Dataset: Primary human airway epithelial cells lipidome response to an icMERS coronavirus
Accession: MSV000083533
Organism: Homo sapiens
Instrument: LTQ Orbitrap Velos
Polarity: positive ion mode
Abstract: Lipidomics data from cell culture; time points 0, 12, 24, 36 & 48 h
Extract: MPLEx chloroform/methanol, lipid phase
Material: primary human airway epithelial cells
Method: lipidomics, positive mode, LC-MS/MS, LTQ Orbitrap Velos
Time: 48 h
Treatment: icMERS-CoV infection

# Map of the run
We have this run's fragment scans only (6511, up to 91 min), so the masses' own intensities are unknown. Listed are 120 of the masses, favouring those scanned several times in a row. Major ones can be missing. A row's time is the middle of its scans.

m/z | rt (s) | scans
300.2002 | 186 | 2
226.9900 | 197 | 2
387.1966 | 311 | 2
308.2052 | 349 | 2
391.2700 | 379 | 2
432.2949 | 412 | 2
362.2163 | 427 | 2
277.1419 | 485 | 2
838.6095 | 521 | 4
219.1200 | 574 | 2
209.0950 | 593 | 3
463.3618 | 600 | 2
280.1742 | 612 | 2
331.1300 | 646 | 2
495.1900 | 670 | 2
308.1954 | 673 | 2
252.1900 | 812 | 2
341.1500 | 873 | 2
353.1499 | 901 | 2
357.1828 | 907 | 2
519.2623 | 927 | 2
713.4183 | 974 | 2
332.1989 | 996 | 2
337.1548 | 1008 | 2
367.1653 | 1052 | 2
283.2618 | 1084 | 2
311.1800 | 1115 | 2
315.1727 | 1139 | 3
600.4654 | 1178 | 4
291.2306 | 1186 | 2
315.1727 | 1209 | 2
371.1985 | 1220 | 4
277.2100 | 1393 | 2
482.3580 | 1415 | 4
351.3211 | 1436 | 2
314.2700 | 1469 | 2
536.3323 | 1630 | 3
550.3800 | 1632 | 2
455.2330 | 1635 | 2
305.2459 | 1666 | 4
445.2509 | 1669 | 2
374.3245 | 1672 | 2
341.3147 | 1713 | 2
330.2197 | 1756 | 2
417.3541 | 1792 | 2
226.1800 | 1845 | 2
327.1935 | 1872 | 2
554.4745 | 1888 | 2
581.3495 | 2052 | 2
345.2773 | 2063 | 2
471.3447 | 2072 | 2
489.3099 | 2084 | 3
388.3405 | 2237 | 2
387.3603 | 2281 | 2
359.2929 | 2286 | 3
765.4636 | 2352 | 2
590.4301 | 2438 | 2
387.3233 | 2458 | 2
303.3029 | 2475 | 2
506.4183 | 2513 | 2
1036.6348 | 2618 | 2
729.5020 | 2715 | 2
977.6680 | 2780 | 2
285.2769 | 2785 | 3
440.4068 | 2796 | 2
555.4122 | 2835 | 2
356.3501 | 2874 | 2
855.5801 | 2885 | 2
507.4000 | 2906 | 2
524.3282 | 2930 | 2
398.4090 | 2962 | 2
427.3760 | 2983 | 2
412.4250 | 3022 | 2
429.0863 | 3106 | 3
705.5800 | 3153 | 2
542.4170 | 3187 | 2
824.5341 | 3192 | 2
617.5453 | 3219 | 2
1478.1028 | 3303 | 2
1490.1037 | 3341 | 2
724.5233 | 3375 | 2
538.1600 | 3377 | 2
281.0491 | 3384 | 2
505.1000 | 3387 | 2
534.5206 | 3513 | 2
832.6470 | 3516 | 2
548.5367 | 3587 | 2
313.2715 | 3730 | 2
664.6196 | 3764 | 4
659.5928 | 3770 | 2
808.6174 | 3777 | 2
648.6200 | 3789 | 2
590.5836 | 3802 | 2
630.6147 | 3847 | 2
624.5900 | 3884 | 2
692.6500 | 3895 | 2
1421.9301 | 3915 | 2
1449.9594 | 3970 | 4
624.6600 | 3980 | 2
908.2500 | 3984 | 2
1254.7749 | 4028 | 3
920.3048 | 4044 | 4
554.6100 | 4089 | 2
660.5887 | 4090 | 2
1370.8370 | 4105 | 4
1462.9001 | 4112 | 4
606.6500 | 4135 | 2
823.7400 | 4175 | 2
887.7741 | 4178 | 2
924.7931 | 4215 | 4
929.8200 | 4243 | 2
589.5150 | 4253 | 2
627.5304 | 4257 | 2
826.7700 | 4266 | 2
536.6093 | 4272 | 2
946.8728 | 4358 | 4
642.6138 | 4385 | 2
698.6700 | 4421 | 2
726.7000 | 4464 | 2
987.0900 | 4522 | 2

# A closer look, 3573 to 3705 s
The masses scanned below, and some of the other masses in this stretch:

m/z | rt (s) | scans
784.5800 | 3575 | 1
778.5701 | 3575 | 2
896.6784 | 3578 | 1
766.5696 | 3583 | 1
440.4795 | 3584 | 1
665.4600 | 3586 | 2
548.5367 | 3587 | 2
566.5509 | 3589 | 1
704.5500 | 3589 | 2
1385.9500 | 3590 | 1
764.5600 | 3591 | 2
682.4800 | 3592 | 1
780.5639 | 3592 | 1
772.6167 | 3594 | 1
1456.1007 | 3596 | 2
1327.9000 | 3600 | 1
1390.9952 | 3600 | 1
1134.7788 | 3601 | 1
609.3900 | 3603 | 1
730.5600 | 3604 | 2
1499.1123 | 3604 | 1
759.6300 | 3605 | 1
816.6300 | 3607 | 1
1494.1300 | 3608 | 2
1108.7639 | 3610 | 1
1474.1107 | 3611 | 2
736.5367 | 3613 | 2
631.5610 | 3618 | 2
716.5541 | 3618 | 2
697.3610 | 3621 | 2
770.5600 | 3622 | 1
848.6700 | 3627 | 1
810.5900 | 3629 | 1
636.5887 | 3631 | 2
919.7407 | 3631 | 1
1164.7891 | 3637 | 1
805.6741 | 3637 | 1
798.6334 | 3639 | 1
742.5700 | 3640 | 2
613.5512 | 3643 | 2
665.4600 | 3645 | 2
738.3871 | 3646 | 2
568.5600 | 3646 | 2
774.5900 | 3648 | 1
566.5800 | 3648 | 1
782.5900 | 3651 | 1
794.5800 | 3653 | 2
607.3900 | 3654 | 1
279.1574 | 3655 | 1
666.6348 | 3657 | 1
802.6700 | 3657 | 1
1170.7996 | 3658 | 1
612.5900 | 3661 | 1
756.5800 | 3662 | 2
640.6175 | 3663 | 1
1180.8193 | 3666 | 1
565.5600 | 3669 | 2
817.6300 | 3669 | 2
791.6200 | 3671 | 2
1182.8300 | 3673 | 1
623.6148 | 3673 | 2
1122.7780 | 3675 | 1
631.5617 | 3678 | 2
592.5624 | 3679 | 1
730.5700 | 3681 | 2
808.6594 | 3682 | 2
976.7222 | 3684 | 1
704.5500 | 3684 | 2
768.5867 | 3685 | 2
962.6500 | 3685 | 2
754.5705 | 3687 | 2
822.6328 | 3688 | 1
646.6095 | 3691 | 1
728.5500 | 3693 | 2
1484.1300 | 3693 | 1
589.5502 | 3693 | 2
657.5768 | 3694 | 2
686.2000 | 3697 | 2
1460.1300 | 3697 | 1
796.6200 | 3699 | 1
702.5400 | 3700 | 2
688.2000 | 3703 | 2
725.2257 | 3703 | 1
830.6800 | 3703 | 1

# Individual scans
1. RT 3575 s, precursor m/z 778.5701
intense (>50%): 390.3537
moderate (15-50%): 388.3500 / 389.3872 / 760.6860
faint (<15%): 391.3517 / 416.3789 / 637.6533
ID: The ion is C45H81NO7P+. This scan alone may not settle the call. (p = 0.94).
Fragment ions:
m/z 390.3537 C22H48NO4+

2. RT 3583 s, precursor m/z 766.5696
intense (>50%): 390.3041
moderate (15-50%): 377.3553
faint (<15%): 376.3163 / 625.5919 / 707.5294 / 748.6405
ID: Best ion formula, uncertain: C44H81NO7P+. (p = 0.57).
Fragment ions:
m/z 707.5294 C42H76O6P+ (C2H5NO lost)

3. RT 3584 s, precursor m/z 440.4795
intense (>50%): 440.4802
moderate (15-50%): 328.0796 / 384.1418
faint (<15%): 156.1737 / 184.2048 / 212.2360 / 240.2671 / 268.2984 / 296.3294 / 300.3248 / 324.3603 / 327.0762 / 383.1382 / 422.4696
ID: Best ion formula, uncertain: C29H62NO+. (p = 0.58).
Fragment ions:
m/z 156.1737 C10H22N+
m/z 184.2048 C12H26N+
m/z 212.2360 C14H30N+
m/z 240.2671 C16H34N+
m/z 268.2984 C18H38N+
m/z 296.3294 C20H42N+
m/z 300.3248 C19H42NO+
m/z 324.3603 C22H46N+
m/z 422.4696 C29H60N+ (H2O lost)
m/z 440.4802 C29H62NO+ precursor

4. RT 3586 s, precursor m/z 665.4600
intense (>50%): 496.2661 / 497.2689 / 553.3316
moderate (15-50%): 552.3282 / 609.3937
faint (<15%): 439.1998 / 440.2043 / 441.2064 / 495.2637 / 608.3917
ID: Ranked ion formulas (unconfirmed): C38H65O9+ 0.37.

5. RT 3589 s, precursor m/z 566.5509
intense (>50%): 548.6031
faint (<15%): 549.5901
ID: Best ion formula, uncertain: C36H72NO3+. This scan alone may not settle the call.

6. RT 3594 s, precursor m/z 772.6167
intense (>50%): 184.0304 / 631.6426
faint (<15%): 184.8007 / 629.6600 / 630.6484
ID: The ion is C44H87NO7P+. (p = 0.91).
Fragment ions:
m/z 630.6484 C43H84NO+

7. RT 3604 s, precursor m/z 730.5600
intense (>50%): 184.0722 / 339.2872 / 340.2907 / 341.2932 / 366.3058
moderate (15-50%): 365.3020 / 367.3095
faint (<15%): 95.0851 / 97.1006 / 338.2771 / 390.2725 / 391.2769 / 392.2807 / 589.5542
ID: Low-mass fragments fit 97.1006 C7H13+, 95.0851 C7H11+.

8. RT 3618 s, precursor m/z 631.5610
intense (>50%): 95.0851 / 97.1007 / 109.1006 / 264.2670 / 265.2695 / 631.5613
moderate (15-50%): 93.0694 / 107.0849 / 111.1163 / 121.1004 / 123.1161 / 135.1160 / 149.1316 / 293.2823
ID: Best ion formula, uncertain: C41H75O4+.
Fragment ions:
m/z 93.0694 C7H9+
m/z 95.0851 C7H11+
m/z 97.1007 C7H13+
m/z 107.0849 C8H11+
m/z 109.1006 C8H13+
m/z 111.1163 C8H15+
m/z 121.1004 C9H13+
m/z 123.1161 C9H15+
m/z 135.1160 C10H15+
m/z 149.1316 C11H17+
m/z 293.2823 C20H37O+
m/z 631.5613 C41H75O4+ precursor

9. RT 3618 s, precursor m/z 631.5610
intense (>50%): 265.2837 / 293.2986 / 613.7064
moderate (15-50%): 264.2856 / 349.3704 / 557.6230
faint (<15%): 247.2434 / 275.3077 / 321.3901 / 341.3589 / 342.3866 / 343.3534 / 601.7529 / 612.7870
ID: Best ion formula, uncertain: C41H75O4+. Some main peaks are unassigned, so the spectrum may be mixed.

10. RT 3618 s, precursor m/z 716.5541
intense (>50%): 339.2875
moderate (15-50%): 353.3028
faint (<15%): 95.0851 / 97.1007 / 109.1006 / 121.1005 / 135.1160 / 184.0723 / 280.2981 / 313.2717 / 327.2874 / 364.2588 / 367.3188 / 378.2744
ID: C40H79NO7P+; most likely C40H78NO7P as [M+H]+. No structure assigned. (p = 0.99).
Fragment ions:
m/z 95.0851 C7H11+
m/z 97.1007 C7H13+
m/z 109.1006 C8H13+
m/z 121.1005 C9H13+
m/z 135.1160 C10H15+
m/z 184.0723 C5H15NO4P+
m/z 280.2981 C19H38N+
m/z 313.2717 C19H37O3+
m/z 327.2874 C20H39O3+
m/z 339.2875 C21H39O3+
m/z 353.3028 C22H41O3+
m/z 364.2588 C18H39NO4P+
m/z 367.3188 C23H43O3+
m/z 378.2744 C19H41NO4P+

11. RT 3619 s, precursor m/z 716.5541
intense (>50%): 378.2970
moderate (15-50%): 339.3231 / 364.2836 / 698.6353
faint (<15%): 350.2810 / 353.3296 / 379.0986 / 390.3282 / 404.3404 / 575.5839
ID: C40H79NO7P+; most likely C40H78NO7P as [M+H]+. No structure assigned. This scan alone may not settle the call. (p = 0.91).
Fragment ions:
m/z 339.3231 C22H43O2+
m/z 364.2836 C22H38NO3+
m/z 378.2970 C23H40NO3+

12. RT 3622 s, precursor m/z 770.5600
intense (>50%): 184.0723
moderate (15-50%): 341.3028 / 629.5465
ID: The ion is C43H81NO8P+. (p = 1.00).
Fragment ions:
m/z 184.0723 C5H15NO4P+
m/z 341.3028 C21H41O3+
m/z 629.5465 C41H73O4+

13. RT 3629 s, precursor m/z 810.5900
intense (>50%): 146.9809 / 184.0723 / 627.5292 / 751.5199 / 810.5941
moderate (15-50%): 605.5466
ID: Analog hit: PC 34:1 | [M+Na]+ | delta +28.0313 | +C2H4. Likely C44H86NO8P, observed as [M+Na]+. The formula is firmer than the structure.
Fragment ions:
m/z 146.9809 C2H5NaO4P+
m/z 751.5199 C41H77NaO8P+ (C3H9N lost)
m/z 810.5941 C44H86NNaO8P+ precursor

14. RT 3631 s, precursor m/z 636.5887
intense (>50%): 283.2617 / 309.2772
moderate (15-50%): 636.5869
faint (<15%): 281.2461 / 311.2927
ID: Best ion formula, uncertain: C40H78NO4+. (p = 0.87).
Fragment ions:
m/z 281.2461 C18H33O2+
m/z 283.2617 C18H35O2+
m/z 309.2772 C20H37O2+
m/z 311.2927 C20H39O2+
m/z 636.5869 C40H78NO4+ precursor

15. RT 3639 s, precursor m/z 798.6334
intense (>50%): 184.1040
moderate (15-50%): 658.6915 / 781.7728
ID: Best ion formula, uncertain: C46H89NO7P+. Some main peaks are unassigned, so the spectrum may be mixed.

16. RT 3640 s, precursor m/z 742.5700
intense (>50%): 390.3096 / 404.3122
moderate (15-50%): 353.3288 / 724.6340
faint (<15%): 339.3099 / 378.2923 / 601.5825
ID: Best ion formula, uncertain: C42H81NO7P+.
Fragment ions:
m/z 390.3096 C21H45NO3P+
m/z 404.3122 C25H42NO3+

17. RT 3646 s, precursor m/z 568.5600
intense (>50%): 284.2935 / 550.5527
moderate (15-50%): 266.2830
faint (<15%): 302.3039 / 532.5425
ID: [M+H]+ of Cer 36:0;O2, C36H73NO3. (p = 0.94).
Fragment ions:
m/z 266.2830 C18H36N+
m/z 284.2935 C18H38NO+
m/z 302.3039 C18H40NO2+
m/z 532.5425 C36H70NO+ (2 H2O lost)
m/z 550.5527 C36H72NO2+ (H2O lost)

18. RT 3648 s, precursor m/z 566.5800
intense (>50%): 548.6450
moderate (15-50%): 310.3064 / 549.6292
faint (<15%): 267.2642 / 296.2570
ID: Likely inorganic or metal-containing ion. (p = 0.65)

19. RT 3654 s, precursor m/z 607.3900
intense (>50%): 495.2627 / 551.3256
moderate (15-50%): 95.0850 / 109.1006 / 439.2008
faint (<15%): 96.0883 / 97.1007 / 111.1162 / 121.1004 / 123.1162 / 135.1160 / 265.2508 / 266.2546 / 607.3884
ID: C38H56O4P+; most likely C38H55O4P as [M+H]+. No structure assigned. (p = 0.81).
Fragment ions:
m/z 95.0850 C7H11+
m/z 97.1007 C7H13+
m/z 109.1006 C8H13+
m/z 111.1162 C8H15+
m/z 121.1004 C9H13+
m/z 123.1162 C9H15+
m/z 135.1160 C10H15+
m/z 265.2508 C18H33O+
m/z 439.2008 C26H32O4P+
m/z 495.2627 C30H40O4P+
m/z 551.3256 C34H48O4P+ (C4H8 lost)
m/z 607.3884 C38H56O4P+ precursor
Structure candidates for C38H55O4P [M+H]+, most likely first:
CC(C)(C)c1ccc(OP(=O)(Oc2ccc(C(C)(C)C)cc2C(C)(C)C)Oc2ccc(C(C)(C)C)cc2C(C)(C)C)cc1 (in silico) (0.15)
(2-tert-butylphenyl) bis(2,4-ditert-butylphenyl) phosphate, CC(C)(C)c1ccc(OP(=O)(Oc2ccccc2C(C)(C)C)Oc2ccc(C(C)(C)C)cc2C(C)(C)C)c(C(C)(C)C)c1 (0.06)
something else (0.79)

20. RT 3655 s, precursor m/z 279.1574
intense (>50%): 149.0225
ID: C16H23O4+; most likely C16H22O4 as [M+H]+. No structure assigned. (p = 0.99).
Fragment ions:
m/z 149.0225 C8H5O3+

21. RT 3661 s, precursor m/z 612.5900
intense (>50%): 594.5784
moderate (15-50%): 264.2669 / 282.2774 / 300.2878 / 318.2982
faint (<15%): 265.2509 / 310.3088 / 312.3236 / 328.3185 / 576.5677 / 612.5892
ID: C38H78NO4+; most likely C38H77NO4 as [M+H]+. No structure assigned. (p = 0.99). Class: Sphingolipids.
Fragment ions:
m/z 264.2669 C18H34N+
m/z 265.2509 C18H33O+
m/z 282.2774 C18H36NO+
m/z 300.2878 C18H38NO2+
m/z 310.3088 C20H40NO+
m/z 312.3236 C20H42NO+
m/z 318.2982 C18H40NO3+
m/z 328.3185 C20H42NO2+
m/z 576.5677 C38H74NO2+ (2 H2O lost)
m/z 594.5784 C38H76NO3+ (H2O lost)
m/z 612.5892 C38H78NO4+ precursor

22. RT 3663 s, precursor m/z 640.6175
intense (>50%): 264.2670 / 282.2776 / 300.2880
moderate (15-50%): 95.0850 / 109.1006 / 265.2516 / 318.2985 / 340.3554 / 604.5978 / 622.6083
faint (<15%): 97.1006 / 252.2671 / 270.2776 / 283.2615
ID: C40H82NO4+; most likely C40H81NO4 as [M+H]+. No structure assigned. (p = 0.95).
Fragment ions:
m/z 95.0850 C7H11+
m/z 97.1006 C7H13+
m/z 109.1006 C8H13+
m/z 252.2671 C17H34N+
m/z 264.2670 C18H34N+
m/z 265.2516 C18H33O+
m/z 270.2776 C17H36NO+
m/z 282.2776 C18H36NO+
m/z 283.2615 C18H35O2+
m/z 300.2880 C18H38NO2+
m/z 318.2985 C18H40NO3+
m/z 340.3554 C22H46NO+
m/z 604.5978 C40H78NO2+ (2 H2O lost)
m/z 622.6083 C40H80NO3+ (H2O lost)

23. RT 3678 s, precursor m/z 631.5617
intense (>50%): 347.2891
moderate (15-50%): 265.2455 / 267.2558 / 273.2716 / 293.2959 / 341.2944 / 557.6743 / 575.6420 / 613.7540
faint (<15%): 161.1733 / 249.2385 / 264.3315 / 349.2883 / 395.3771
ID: Best ion formula, uncertain: C41H75O4+.

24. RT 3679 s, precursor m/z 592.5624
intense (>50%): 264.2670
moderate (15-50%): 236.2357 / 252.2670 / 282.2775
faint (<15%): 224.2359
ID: Fragments are those of a ceramide. Mass fits Cer 18:1;O2/20:1, C38H73NO3, as [M+H]+. Double-bond positions are not determined.
Fragment ions:
m/z 224.2359 C15H30N+
m/z 236.2357 C16H30N+
m/z 252.2670 C17H34N+
m/z 264.2670 C18H34N+
m/z 282.2775 C18H36NO+

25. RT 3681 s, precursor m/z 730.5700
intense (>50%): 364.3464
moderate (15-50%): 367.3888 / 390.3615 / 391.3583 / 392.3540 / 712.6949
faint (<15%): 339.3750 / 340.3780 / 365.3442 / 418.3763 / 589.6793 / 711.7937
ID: The ion is C41H81NO7P+. This scan alone may not settle the call. Some main peaks are unassigned, so the spectrum may be mixed.

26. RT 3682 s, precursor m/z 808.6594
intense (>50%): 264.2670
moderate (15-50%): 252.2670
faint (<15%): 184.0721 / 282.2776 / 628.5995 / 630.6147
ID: hexosylceramide; HexCer 18:1;O2/24:2; C48H89NO8; [M+H]+. Double-bond positions are not determined.
Fragment ions:
m/z 252.2670 C17H34N+
m/z 264.2670 C18H34N+
m/z 282.2776 C18H36NO+
m/z 628.5995 C42H78NO2+
m/z 630.6147 C42H80NO2+

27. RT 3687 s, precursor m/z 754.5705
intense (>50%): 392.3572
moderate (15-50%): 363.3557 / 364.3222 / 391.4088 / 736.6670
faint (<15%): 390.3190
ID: The ion is C43H81NO7P+. This scan alone may not settle the call.

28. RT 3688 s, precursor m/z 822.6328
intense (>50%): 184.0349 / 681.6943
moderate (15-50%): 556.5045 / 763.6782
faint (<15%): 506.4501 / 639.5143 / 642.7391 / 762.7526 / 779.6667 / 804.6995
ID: Tentatively the lipid PC 40:3 (C48H90NO8P, [M+H-H2O]+). (p = 0.51).
Fragment ions:
m/z 184.0349 C4H11NO5P+
m/z 556.5045 C37H66NO2+

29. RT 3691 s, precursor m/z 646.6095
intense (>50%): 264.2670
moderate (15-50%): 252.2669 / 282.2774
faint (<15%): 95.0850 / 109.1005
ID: The fragments point to ceramide: Cer 18:1;O2/24:2, C42H79NO3, [M+H]+. Double-bond positions are not determined.
Fragment ions:
m/z 95.0850 C7H11+
m/z 109.1005 C8H13+
m/z 252.2669 C17H34N+
m/z 264.2670 C18H34N+
m/z 282.2774 C18H36NO+

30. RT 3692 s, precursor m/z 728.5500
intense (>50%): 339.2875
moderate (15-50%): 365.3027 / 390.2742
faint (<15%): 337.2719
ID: C41H79NO7P+; most likely C41H78NO7P as [M+H]+. No structure assigned. (p = 0.96). Class: Glycerophospholipids.
Fragment ions:
m/z 337.2719 C21H37O3+
m/z 339.2875 C21H39O3+
m/z 365.3027 C23H41O3+
m/z 390.2742 C20H41NO4P+

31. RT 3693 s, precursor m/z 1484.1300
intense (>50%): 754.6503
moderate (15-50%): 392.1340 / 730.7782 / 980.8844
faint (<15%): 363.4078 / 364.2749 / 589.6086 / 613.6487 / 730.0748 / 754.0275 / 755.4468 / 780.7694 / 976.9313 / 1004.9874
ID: Best ion formula, uncertain: C84H161N2O14P2+. This ion alone may not settle the call. Some main peaks are unassigned, so the spectrum may be mixed.

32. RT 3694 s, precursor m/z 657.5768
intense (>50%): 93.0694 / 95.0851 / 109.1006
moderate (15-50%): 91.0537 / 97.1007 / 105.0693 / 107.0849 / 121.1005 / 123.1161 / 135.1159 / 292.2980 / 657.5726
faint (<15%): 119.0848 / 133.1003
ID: C43H77O4+; most likely C43H78O5 as [M+H-H2O]+. No structure assigned. (p = 0.92).
Fragment ions:
m/z 91.0537 C7H7+
m/z 93.0694 C7H9+
m/z 95.0851 C7H11+
m/z 97.1007 C7H13+
m/z 105.0693 C8H9+
m/z 107.0849 C8H11+
m/z 109.1006 C8H13+
m/z 119.0848 C9H11+
m/z 121.1005 C9H13+
m/z 123.1161 C9H15+
m/z 133.1003 C10H13+
m/z 135.1159 C10H15+
m/z 657.5726 C43H77O4+ precursor

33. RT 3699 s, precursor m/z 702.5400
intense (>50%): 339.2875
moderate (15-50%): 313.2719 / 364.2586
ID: The ion is C39H77NO7P+. (p = 0.99).
Fragment ions:
m/z 313.2719 C19H37O3+
m/z 339.2875 C21H39O3+
m/z 364.2586 C18H39NO4P+

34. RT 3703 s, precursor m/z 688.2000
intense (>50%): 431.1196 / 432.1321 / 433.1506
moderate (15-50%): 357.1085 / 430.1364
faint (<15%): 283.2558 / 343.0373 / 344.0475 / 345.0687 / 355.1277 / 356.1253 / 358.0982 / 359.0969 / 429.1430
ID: Ranked ion formulas (unconfirmed): C36H34NO13+ 0.30.

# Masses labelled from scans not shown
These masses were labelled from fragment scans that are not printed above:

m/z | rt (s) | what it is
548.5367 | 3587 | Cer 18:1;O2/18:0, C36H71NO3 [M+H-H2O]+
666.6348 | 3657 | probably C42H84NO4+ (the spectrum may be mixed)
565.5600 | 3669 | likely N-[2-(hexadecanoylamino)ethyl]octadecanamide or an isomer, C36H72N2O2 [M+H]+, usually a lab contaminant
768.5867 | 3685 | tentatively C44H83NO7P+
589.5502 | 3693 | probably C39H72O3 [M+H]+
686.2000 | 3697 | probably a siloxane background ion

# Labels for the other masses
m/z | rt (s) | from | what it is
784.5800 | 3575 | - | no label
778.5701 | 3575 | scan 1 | probably C45H81NO7P+
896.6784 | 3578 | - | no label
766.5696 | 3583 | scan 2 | tentatively C44H81NO7P+
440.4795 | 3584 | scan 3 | tentatively C29H62NO+
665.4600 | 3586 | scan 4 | no label
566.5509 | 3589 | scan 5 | tentatively C36H72NO3+
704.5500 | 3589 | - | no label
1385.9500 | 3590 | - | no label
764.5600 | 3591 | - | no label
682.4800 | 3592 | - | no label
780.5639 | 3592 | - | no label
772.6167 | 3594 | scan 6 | C44H87NO7P+
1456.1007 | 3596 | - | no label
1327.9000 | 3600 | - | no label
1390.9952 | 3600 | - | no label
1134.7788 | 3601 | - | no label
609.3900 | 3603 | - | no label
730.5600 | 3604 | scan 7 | no label
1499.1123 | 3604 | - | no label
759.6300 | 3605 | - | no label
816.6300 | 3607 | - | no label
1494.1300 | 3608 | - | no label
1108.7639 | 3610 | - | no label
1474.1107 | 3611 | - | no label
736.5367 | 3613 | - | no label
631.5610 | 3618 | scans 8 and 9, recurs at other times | tentatively C41H75O4+ (perhaps background, or a peak's tail)
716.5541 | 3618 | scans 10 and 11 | probably C40H78NO7P [M+H]+
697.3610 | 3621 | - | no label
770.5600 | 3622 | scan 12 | C43H81NO8P+
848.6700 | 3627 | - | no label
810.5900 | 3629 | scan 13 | probably C44H86NO8P [M+Na]+
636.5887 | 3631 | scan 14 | tentatively C40H78NO4+
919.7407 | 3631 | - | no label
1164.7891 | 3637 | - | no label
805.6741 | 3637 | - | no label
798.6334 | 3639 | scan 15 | tentatively C46H89NO7P+ (the spectrum may be mixed)
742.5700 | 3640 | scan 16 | tentatively C42H81NO7P+
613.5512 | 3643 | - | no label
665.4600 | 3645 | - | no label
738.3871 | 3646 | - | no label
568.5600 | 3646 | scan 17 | Cer 36:0;O2, C36H73NO3 [M+H]+
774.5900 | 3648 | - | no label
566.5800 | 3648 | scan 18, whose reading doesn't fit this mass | no label
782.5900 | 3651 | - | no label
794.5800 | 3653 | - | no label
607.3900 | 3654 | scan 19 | probably C38H55O4P [M+H]+
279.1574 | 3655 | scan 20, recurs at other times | probably C16H22O4 [M+H]+ (perhaps background, or a peak's tail)
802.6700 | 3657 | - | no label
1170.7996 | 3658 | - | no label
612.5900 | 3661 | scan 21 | probably C38H77NO4 [M+H]+
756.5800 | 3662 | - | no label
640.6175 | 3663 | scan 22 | probably C40H81NO4 [M+H]+
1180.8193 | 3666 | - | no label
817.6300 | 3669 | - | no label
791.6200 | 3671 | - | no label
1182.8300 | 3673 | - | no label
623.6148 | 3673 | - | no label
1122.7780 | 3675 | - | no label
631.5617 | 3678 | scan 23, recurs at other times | tentatively C41H75O4+ (perhaps background, or a peak's tail)
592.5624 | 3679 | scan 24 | Cer 18:1;O2/20:1, C38H73NO3 [M+H]+
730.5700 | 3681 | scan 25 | probably C41H81NO7P+ (the spectrum may be mixed)
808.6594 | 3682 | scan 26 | HexCer 18:1;O2/24:2, C48H89NO8 [M+H]+
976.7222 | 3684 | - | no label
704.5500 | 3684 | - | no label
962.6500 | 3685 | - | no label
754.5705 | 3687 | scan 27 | probably C43H81NO7P+
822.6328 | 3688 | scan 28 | tentatively PC 40:3, C48H90NO8P [M+H-H2O]+
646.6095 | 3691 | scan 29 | Cer 18:1;O2/24:2, C42H79NO3 [M+H]+
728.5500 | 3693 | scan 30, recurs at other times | probably C41H78NO7P [M+H]+ (perhaps background, or a peak's tail)
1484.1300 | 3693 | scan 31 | tentatively C84H161N2O14P2+ (the spectrum may be mixed)
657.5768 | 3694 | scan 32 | probably C43H78O5 [M+H-H2O]+
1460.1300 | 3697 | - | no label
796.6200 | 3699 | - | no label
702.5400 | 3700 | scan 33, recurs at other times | C39H77NO7P+ (perhaps background, or a peak's tail)
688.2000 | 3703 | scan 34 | no label
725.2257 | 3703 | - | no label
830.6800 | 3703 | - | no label